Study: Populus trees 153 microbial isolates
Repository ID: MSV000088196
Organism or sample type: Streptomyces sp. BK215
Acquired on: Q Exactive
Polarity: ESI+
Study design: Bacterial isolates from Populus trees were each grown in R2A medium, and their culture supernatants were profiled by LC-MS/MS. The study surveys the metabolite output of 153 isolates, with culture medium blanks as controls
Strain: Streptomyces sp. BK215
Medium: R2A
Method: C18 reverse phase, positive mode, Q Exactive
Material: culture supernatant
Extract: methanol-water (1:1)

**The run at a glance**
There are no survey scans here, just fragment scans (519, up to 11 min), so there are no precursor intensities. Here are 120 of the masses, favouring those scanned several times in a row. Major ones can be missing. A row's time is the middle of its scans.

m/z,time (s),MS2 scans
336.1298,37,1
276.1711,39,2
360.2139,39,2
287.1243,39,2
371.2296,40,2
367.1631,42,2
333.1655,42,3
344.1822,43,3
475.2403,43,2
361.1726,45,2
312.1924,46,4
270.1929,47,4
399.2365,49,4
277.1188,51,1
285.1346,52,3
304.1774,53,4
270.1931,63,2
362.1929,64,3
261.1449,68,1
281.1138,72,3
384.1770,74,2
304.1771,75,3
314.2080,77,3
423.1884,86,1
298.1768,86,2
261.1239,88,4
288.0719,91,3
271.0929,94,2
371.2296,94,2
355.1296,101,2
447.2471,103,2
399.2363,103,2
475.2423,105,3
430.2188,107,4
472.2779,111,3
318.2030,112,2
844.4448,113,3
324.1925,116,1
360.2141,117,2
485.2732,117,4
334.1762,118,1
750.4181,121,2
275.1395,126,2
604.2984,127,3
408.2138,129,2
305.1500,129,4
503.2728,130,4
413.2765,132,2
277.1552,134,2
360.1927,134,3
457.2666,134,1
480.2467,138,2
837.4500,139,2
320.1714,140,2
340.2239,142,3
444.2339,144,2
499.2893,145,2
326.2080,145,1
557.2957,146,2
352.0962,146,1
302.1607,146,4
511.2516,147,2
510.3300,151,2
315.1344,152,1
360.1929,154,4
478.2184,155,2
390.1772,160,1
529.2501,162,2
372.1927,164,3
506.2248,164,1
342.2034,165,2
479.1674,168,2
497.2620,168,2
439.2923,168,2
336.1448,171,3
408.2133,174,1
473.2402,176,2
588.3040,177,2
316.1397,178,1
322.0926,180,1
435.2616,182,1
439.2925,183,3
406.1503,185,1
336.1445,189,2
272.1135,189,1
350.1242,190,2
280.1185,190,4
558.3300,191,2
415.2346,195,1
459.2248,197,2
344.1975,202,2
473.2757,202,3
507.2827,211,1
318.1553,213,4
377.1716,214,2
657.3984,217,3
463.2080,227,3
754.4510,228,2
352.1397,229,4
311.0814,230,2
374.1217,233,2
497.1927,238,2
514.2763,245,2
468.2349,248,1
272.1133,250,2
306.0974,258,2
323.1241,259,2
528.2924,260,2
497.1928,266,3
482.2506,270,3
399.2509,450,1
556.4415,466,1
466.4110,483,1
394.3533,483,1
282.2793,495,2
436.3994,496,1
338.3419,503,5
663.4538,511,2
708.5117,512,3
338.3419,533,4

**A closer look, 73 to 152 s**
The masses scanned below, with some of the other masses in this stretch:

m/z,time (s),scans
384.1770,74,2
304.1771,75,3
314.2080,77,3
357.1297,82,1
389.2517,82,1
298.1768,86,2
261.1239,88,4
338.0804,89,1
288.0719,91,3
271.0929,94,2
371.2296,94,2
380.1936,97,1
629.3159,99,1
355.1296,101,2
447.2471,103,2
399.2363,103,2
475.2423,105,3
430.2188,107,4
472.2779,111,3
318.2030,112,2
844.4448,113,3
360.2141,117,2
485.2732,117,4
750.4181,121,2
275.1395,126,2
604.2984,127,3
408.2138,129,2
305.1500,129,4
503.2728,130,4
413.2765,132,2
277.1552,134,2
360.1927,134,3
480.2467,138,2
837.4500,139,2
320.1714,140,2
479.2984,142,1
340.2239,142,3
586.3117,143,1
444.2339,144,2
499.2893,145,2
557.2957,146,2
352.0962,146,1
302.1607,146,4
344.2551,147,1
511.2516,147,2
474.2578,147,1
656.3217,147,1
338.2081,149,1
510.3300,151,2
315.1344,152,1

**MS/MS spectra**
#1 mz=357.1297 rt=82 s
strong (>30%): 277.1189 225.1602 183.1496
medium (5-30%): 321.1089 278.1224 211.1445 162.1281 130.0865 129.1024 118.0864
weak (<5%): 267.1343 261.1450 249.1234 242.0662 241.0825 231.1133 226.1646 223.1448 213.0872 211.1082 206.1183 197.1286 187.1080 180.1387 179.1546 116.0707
Mass differences fit 2 H2O to 321.1089. Formula candidates: C15H21N2O8+, score 0.77. If right, neutral C15H20N2O8, [M+H]+. Under C15H21N2O8+: fragment formulas: 321.1089 C15H17N2O6+, 277.1189 C14H17N2O4+, 225.1602 C12H21N2O2+, 211.1445 C11H19N2O2+, 162.1281 C11H16N+, 130.0865 C6H12NO2+, 118.0864 C5H12NO2+.

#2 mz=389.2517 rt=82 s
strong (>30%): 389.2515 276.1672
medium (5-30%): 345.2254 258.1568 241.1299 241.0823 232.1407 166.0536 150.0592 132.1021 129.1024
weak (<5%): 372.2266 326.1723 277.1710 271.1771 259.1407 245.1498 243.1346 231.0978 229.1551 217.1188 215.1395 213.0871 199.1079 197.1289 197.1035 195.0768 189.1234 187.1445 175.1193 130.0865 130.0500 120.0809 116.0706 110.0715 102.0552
Ion C16H33N6O5+, likely [M+H]+ of C16H32N6O5; structure open. Confidence 0.74. Class: Polypeptides.
Peak formulas, by exact mass:
102.0552: C4H8NO2+
132.1021: C6H14NO2+
166.0536: C11H6N2+•
175.1193: C6H15N4O2+
195.0768: C9H11N2O3+
197.1289: C10H17N2O2+
213.0871: C9H13N2O4+
231.0978: C9H15N2O5+
232.1407: C8H18N5O3+
241.1299: C10H17N4O3+
258.1568: C10H20N5O3+
276.1672: C10H22N5O4+
345.2254: C14H29N6O4+ (C2H4O lost)
389.2515: precursor

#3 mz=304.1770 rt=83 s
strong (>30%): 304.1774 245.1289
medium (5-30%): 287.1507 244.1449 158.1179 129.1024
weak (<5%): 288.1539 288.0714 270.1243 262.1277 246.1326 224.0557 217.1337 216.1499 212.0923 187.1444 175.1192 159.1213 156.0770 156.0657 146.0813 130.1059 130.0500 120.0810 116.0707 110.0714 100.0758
Tentatively N=C(N)NCCCC1NC(=O)C(Cc2ccccc2)NC1=O or a related isomer (C15H21N5O2, [M+H]+). Confidence 0.63. Class: Carboxylic acids and derivatives.
Peak formulas, by exact mass:
110.0714: C5H8N3+
158.1179: C8H16NO2+
217.1337: C13H17N2O+ (C2H5N3O lost)
244.1449: C14H18N3O+ (CH4N2O lost)
245.1289: C14H17N2O2+ (CH5N3 lost)
287.1507: C15H19N4O2+ (NH3 lost)
304.1774: precursor

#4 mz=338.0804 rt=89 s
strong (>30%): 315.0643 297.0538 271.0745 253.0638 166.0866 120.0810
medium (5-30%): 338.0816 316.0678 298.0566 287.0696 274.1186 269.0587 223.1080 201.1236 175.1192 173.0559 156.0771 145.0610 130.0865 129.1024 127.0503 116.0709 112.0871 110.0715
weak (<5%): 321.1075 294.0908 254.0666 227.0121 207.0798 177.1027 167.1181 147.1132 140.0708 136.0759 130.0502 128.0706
Small ions: 173.0559 C6H9N2O4+, 166.0866 C9H12NO2+, 156.0771 C6H10N3O2+, 145.0610 C5H9N2O3+, 130.0865 C6H12NO2+, 127.0503 C5H7N2O2+, 116.0709 C5H10NO2+, 112.0871 C5H10N3+, 110.0715 C5H8N3+.

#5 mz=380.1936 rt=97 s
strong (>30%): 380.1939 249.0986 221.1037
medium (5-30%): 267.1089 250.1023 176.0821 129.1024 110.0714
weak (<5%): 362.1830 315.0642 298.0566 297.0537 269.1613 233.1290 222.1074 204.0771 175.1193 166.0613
Best ion formula, uncertain: C17H26N5O5+. Confidence 0.80.
Peak formulas, by exact mass:
110.0714: C5H8N3+
176.0821: C9H10N3O+
221.1037: C10H13N4O2+
249.0986: C11H13N4O3+
267.1089: C11H15N4O4+
362.1830: C17H24N5O4+ (H2O lost)
380.1939: precursor

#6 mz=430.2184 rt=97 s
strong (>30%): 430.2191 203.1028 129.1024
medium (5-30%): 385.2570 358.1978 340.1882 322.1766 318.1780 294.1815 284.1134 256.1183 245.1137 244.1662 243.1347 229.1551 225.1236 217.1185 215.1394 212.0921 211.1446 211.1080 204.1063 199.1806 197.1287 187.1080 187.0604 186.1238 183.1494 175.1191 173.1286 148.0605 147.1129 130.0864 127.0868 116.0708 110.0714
Best ion formula, uncertain: C19H32N3O8+. Confidence 0.56.
Peak formulas, by exact mass:
110.0714: C5H8N3+
116.0708: C5H10NO2+
127.0868: C6H11N2O+
130.0864: C6H12NO2+
147.1129: C6H15N2O2+
148.0605: C5H10NO4+
173.1286: C8H17N2O2+
183.1494: C10H19N2O+
186.1238: C8H16N3O2+
187.0604: C8H11O5+
187.1080: C8H15N2O3+
197.1287: C10H17N2O2+
199.1806: C11H23N2O+
203.1028: C8H15N2O4+
211.1080: C10H15N2O3+
211.1446: C11H19N2O2+
212.0921: C10H14NO4+
215.1394: C10H19N2O3+
217.1185: C9H17N2O4+
225.1236: C11H17N2O3+
229.1551: C11H21N2O3+
243.1347: C11H19N2O4+
244.1662: C11H22N3O3+
245.1137: C10H17N2O5+
256.1183: C12H18NO5+
284.1134: C13H18NO6+
294.1815: C15H24N3O3+
322.1766: C16H24N3O4+
358.1978: C16H28N3O6+ (C3H4O2 lost)
430.2191: precursor

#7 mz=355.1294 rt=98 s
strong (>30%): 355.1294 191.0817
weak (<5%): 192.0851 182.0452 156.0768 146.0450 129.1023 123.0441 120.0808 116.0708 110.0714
Best ion formula, uncertain: C14H24N2NaO5S+. This ion alone may not settle the call. Confidence 0.68.
Peak formulas, by exact mass:
191.0817: C10H11N2O2+
355.1294: precursor

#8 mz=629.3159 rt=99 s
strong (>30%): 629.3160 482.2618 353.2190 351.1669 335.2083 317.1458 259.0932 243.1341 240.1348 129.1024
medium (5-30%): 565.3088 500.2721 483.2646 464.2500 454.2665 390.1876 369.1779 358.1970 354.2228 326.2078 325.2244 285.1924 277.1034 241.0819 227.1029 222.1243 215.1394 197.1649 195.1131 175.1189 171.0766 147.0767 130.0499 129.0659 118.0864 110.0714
Ion C27H45N6O11+, likely [M+H]+ of C27H44N6O11; structure open. Confidence 0.82.
Peak formulas, by exact mass:
110.0714: C5H8N3+
118.0864: C5H12NO2+
129.0659: C5H9N2O2+
130.0499: C5H8NO3+
147.0767: C5H11N2O3+
171.0766: C7H11N2O3+
175.1189: C6H15N4O2+
195.1131: C10H15N2O2+
197.1649: C11H21N2O+
215.1394: C10H19N2O3+
222.1243: C11H16N3O2+
227.1029: C10H15N2O4+
240.1348: C11H18N3O3+
241.0819: C10H13N2O5+
243.1341: C11H19N2O4+
277.1034: C10H17N2O7+
285.1924: C13H25N4O3+
325.2244: C16H29N4O3+
326.2078: C16H28N3O4+
335.2083: C17H27N4O3+
351.1669: C16H23N4O5+
353.2190: C17H29N4O4+
358.1970: C16H28N3O6+
369.1779: C16H25N4O6+
390.1876: C16H28N3O8+
500.2721: C22H38N5O8+
629.3160: precursor

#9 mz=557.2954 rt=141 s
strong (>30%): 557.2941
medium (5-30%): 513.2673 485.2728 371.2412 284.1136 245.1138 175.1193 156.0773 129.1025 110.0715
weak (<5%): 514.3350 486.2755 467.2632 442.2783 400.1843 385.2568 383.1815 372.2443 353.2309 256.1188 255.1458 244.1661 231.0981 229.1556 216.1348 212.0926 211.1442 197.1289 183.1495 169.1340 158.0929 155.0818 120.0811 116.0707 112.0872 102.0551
Small ions: 169.1340 C9H17N2O+, 156.0773 C6H10N3O2+, 155.0818 C7H11N2O2+, 116.0707 C5H10NO2+, 112.0872 C5H10N3+, 110.0715 C5H8N3+, 102.0551 C4H8NO2+. Commonly read as 110.0715 (histidine immonium), though other structures fit.

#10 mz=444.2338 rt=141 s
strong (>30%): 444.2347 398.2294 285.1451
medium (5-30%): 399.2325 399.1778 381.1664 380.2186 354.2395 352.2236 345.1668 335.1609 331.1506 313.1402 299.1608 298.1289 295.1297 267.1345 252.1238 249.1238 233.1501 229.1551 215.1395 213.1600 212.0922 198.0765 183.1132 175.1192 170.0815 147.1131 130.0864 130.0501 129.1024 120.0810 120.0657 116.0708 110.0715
Ion C20H34N3O8+, likely [M+H]+ of C20H33N3O8; structure open. Confidence 0.90. Class: Carboxylic acids and derivatives.
Peak formulas, by exact mass:
110.0715: C5H8N3+
116.0708: C5H10NO2+
130.0501: C5H8NO3+
130.0864: C6H12NO2+
147.1131: C6H15N2O2+
170.0815: C8H12NO3+
183.1132: C9H15N2O2+
198.0765: C9H12NO4+
212.0922: C10H14NO4+
213.1600: C11H21N2O2+
215.1395: C10H19N2O3+
229.1551: C11H21N2O3+
233.1501: C10H21N2O4+
249.1238: C13H17N2O3+
252.1238: C13H18NO4+
267.1345: C13H19N2O4+
285.1451: C13H21N2O5+
295.1297: C14H19N2O5+
298.1289: C14H20NO6+
299.1608: C14H23N2O5+
313.1402: C14H21N2O6+
331.1506: C14H23N2O7+
335.1609: C17H23N2O5+
345.1668: C15H25N2O7+ (C5H9NO lost)
352.2236: C18H30N3O4+ (C2H4O4 lost)
354.2395: C18H32N3O4+ (C2H2O4 lost)
380.2186: C19H30N3O5+ (CH2O2 + H2O lost)
381.1664: C18H25N2O7+
398.2294: C19H32N3O6+ (CH2O2 lost)
399.1778: C18H27N2O8+ (C2H7N lost)
444.2347: precursor

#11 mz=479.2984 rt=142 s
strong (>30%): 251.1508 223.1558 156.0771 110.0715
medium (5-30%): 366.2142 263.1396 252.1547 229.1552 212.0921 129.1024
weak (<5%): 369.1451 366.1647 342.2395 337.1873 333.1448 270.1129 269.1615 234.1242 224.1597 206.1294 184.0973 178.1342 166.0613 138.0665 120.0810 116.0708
Ion C23H39N6O5+, likely [M+H]+ of C23H38N6O5; structure open. Confidence 0.89. Class: Polypeptides.
Possible structures for C23H38N6O5 [M+H]+ (probability):
CC(C)CC(NC(=O)C1CCCN1C(=O)C(CC(C)C)NC(=O)C(N)Cc1cnc[nH]1)C(=O)O (in silico) 0.11
other 0.89
Peak formulas, by exact mass:
110.0715: C5H8N3+
156.0771: C6H10N3O2+
178.1342: C10H16N3+
212.0921: C10H14NO4+
223.1558: C11H19N4O+
229.1552: C11H21N2O3+
251.1508: C12H19N4O2+
263.1396: C14H19N2O3+
366.2142: C17H28N5O4+

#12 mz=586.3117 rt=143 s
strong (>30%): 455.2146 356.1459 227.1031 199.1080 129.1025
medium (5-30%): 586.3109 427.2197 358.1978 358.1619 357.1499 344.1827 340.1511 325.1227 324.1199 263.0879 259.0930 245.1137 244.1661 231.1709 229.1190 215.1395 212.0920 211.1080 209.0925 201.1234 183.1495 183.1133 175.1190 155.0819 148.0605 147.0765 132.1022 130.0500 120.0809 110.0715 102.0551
Ion C26H44N5O10+, likely [M+H]+ of C26H43N5O10; structure open. Confidence 0.84.
Peak formulas, by exact mass:
102.0551: C4H8NO2+
110.0715: C5H8N3+
130.0500: C5H8NO3+
132.1022: C6H14NO2+
147.0765: C5H11N2O3+
148.0605: C5H10NO4+
155.0819: C7H11N2O2+
175.1190: C6H15N4O2+
183.1133: C9H15N2O2+
183.1495: C10H19N2O+
199.1080: C9H15N2O3+
201.1234: C9H17N2O3+
209.0925: C10H13N2O3+
211.1080: C10H15N2O3+
212.0920: C10H14NO4+
215.1395: C10H19N2O3+
227.1031: C10H15N2O4+
229.1190: C10H17N2O4+
231.1709: C11H23N2O3+
244.1661: C11H22N3O3+
245.1137: C10H17N2O5+
259.0930: C10H15N2O6+
263.0879: C9H15N2O7+
324.1199: C14H18N3O6+
340.1511: C15H22N3O6+
344.1827: C15H26N3O6+
356.1459: C15H22N3O7+
358.1619: C15H24N3O7+
358.1978: C16H28N3O6+
427.2197: C19H31N4O7+
455.2146: C20H31N4O8+
586.3109: precursor

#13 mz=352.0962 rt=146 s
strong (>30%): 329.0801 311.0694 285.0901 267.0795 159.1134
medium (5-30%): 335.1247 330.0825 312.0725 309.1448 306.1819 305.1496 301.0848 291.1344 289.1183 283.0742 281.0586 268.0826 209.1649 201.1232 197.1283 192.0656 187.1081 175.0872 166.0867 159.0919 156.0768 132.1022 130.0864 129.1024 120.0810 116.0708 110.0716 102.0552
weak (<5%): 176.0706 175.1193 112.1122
Small ions: 166.0867 C9H12NO2+, 159.0919 C10H11N2+, 156.0768 C6H10N3O2+, 132.1022 C6H14NO2+, 130.0864 C6H12NO2+, 116.0708 C5H10NO2+, 110.0716 C5H8N3+, 102.0552 C4H8NO2+. Commonly read as 110.0716 (histidine immonium), though other structures fit.

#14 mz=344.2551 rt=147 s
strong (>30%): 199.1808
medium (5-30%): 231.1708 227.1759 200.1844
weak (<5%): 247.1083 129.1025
Ion C17H34N3O4+, likely [M+H]+ of C17H33N3O4; structure open. Confidence 0.99.
Possible structures for C17H33N3O4 [M+H]+ (probability):
Leu-Leu-Val, CC(C)CC(N)C(=O)NC(CC(C)C)C(=O)NC(C(=O)O)C(C)C 0.05
Ile-Ile-Val, CCC(C)C(N)C(=O)NC(C(=O)NC(C(=O)O)C(C)C)C(C)CC 0.05
Ile-Leu-Val, CCC(C)C(N)C(=O)NC(CC(C)C)C(=O)NC(C(=O)O)C(C)C 0.04
Leu-Ile-Val, CCC(C)C(NC(=O)C(N)CC(C)C)C(=O)NC(C(=O)O)C(C)C 0.03
other 0.83
Peak formulas, by exact mass:
199.1808: C11H23N2O+
227.1759: C12H23N2O2+
231.1708: C11H23N2O3+

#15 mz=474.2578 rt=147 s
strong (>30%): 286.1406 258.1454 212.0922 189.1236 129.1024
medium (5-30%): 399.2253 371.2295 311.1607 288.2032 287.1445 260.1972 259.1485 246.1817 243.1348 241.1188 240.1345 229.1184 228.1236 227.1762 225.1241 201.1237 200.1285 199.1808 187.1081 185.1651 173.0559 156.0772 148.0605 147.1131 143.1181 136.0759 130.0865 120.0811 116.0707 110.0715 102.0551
Ion C20H36N5O8+, likely [M+H]+ of C20H35N5O8; structure open. Confidence 0.84.
Peak formulas, by exact mass:
102.0551: C4H8NO2+
110.0715: C5H8N3+
116.0707: C5H10NO2+
130.0865: C6H12NO2+
136.0759: C8H10NO+
143.1181: C7H15N2O+
147.1131: C6H15N2O2+
148.0605: C5H10NO4+
156.0772: C6H10N3O2+
173.0559: C6H9N2O4+
185.1651: C10H21N2O+
187.1081: C8H15N2O3+
189.1236: C8H17N2O3+
199.1808: C11H23N2O+
200.1285: C10H18NO3+
201.1237: C9H17N2O3+
212.0922: C10H14NO4+
225.1241: C11H17N2O3+
227.1762: C12H23N2O2+
229.1184: C10H17N2O4+
240.1345: C11H18N3O3+
241.1188: C11H17N2O4+
243.1348: C11H19N2O4+
246.1817: C11H24N3O3+
258.1454: C11H20N3O4+
260.1972: C12H26N3O3+
286.1406: C12H20N3O5+
288.2032: C12H26N5O3+
311.1607: C15H23N2O5+
371.2295: C17H31N4O5+
399.2253: C18H31N4O6+ (C2H5NO2 lost)

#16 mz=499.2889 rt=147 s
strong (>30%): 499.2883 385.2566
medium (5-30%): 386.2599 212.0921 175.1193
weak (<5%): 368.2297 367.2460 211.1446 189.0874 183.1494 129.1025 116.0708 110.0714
Best ion formula, uncertain: C22H39N6O7+. Confidence 0.55.
Peak formulas, by exact mass:
175.1193: C6H15N4O2+
212.0921: C10H14NO4+
385.2566: C17H33N6O4+
499.2883: precursor

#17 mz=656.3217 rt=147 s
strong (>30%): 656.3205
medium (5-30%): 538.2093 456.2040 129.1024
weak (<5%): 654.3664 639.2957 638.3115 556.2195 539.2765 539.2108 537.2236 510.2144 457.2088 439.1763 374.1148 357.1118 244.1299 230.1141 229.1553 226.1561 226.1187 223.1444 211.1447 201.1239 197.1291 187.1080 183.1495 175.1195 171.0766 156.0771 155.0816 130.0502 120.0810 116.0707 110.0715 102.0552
Mass differences fit NH3 to 639.2957, H2O to 638.3115. Formula candidates: C32H43FN7O7+, score 0.86. Under C32H43FN7O7+: fragment formulas: 639.2957 C32H40FN6O7+, 638.3115 C32H41FN7O6+, 556.2195 C27H31FN5O7+, 538.2093 C27H29FN5O6+, 456.2040 C23H27FN5O4+, 229.1553 C11H21N2O3+, 226.1187 C10H16N3O3+, 223.1444 C12H19N2O2+, 201.1239 C9H17N2O3+, 187.1080 C8H15N2O3+, 183.1495 C10H19N2O+, 175.1195 C6H15N4O2+, 171.0766 C7H11N2O3+, 155.0816 C7H11N2O2+, 130.0502 C5H8NO3+, 116.0707 C5H10NO2+, 102.0552 C4H8NO2+.

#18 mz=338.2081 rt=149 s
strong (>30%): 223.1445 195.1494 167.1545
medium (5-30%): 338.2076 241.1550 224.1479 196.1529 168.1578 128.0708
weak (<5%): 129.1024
Ion C17H28N3O4+, likely [M+H]+ of C17H27N3O4; structure open. Confidence 0.89. Class: Carboxylic acids and derivatives.
Peak formulas, by exact mass:
128.0708: C6H10NO2+
167.1545: C10H19N2+
195.1494: C11H19N2O+
223.1445: C12H19N2O2+
241.1550: C12H21N2O3+ (C5H7NO lost)
338.2076: precursor

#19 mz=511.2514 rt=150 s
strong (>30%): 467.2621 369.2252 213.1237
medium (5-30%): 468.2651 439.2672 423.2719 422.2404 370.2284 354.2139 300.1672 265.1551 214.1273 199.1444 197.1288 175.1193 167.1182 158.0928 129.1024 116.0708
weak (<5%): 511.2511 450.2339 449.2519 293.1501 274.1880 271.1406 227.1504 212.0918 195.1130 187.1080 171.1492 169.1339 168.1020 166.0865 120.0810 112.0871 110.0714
Mass differences fit CO2 to 467.2621. Small ions: 167.1182 C9H15N2O+, 158.0928 C6H12N3O2+, 116.0708 C5H10NO2+. Formula candidates: C22H35N6O8+, score 0.21.

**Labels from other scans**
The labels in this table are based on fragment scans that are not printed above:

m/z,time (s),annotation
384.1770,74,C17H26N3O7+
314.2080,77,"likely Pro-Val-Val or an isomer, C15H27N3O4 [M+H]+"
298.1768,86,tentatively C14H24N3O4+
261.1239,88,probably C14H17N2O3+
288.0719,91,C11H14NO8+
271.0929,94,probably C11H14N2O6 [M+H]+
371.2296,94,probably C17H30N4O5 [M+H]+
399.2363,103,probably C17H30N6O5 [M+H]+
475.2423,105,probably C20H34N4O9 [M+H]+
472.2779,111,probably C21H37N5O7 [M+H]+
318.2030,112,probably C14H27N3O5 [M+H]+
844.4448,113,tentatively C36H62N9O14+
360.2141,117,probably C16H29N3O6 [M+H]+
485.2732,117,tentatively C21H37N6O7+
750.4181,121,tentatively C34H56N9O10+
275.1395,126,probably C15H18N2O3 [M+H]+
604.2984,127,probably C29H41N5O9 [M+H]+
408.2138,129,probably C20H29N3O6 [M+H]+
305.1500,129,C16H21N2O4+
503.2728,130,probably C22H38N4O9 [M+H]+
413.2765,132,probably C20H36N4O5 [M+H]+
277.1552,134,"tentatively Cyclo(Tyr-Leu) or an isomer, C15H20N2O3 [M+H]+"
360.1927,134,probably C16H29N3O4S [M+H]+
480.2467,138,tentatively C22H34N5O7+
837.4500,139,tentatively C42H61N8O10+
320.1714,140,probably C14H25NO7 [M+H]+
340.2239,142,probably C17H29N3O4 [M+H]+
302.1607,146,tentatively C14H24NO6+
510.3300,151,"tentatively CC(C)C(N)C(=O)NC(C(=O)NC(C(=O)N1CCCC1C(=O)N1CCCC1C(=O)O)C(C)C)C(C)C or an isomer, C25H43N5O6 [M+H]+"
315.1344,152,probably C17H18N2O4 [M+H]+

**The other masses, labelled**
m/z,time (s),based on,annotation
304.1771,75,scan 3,"tentatively N=C(N)NCCCC1NC(=O)C(Cc2ccccc2)NC1=O or an isomer, C15H21N5O2 [M+H]+"
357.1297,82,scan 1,unknown
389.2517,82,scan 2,probably C16H32N6O5 [M+H]+
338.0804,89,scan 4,unknown
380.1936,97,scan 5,tentatively C17H26N5O5+
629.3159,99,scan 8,probably C27H44N6O11 [M+H]+
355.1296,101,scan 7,tentatively C14H24N2NaO5S+
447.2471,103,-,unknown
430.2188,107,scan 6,tentatively C19H32N3O8+
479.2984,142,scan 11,probably C23H38N6O5 [M+H]+
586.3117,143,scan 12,probably C26H43N5O10 [M+H]+
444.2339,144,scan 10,probably C20H33N3O8 [M+H]+
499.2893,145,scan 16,tentatively C22H39N6O7+
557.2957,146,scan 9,unknown
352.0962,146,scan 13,unknown
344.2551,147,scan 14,probably C17H33N3O4 [M+H]+
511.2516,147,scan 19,unknown
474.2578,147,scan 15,probably C20H35N5O8 [M+H]+
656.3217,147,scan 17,unknown
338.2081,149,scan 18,probably C17H27N3O4 [M+H]+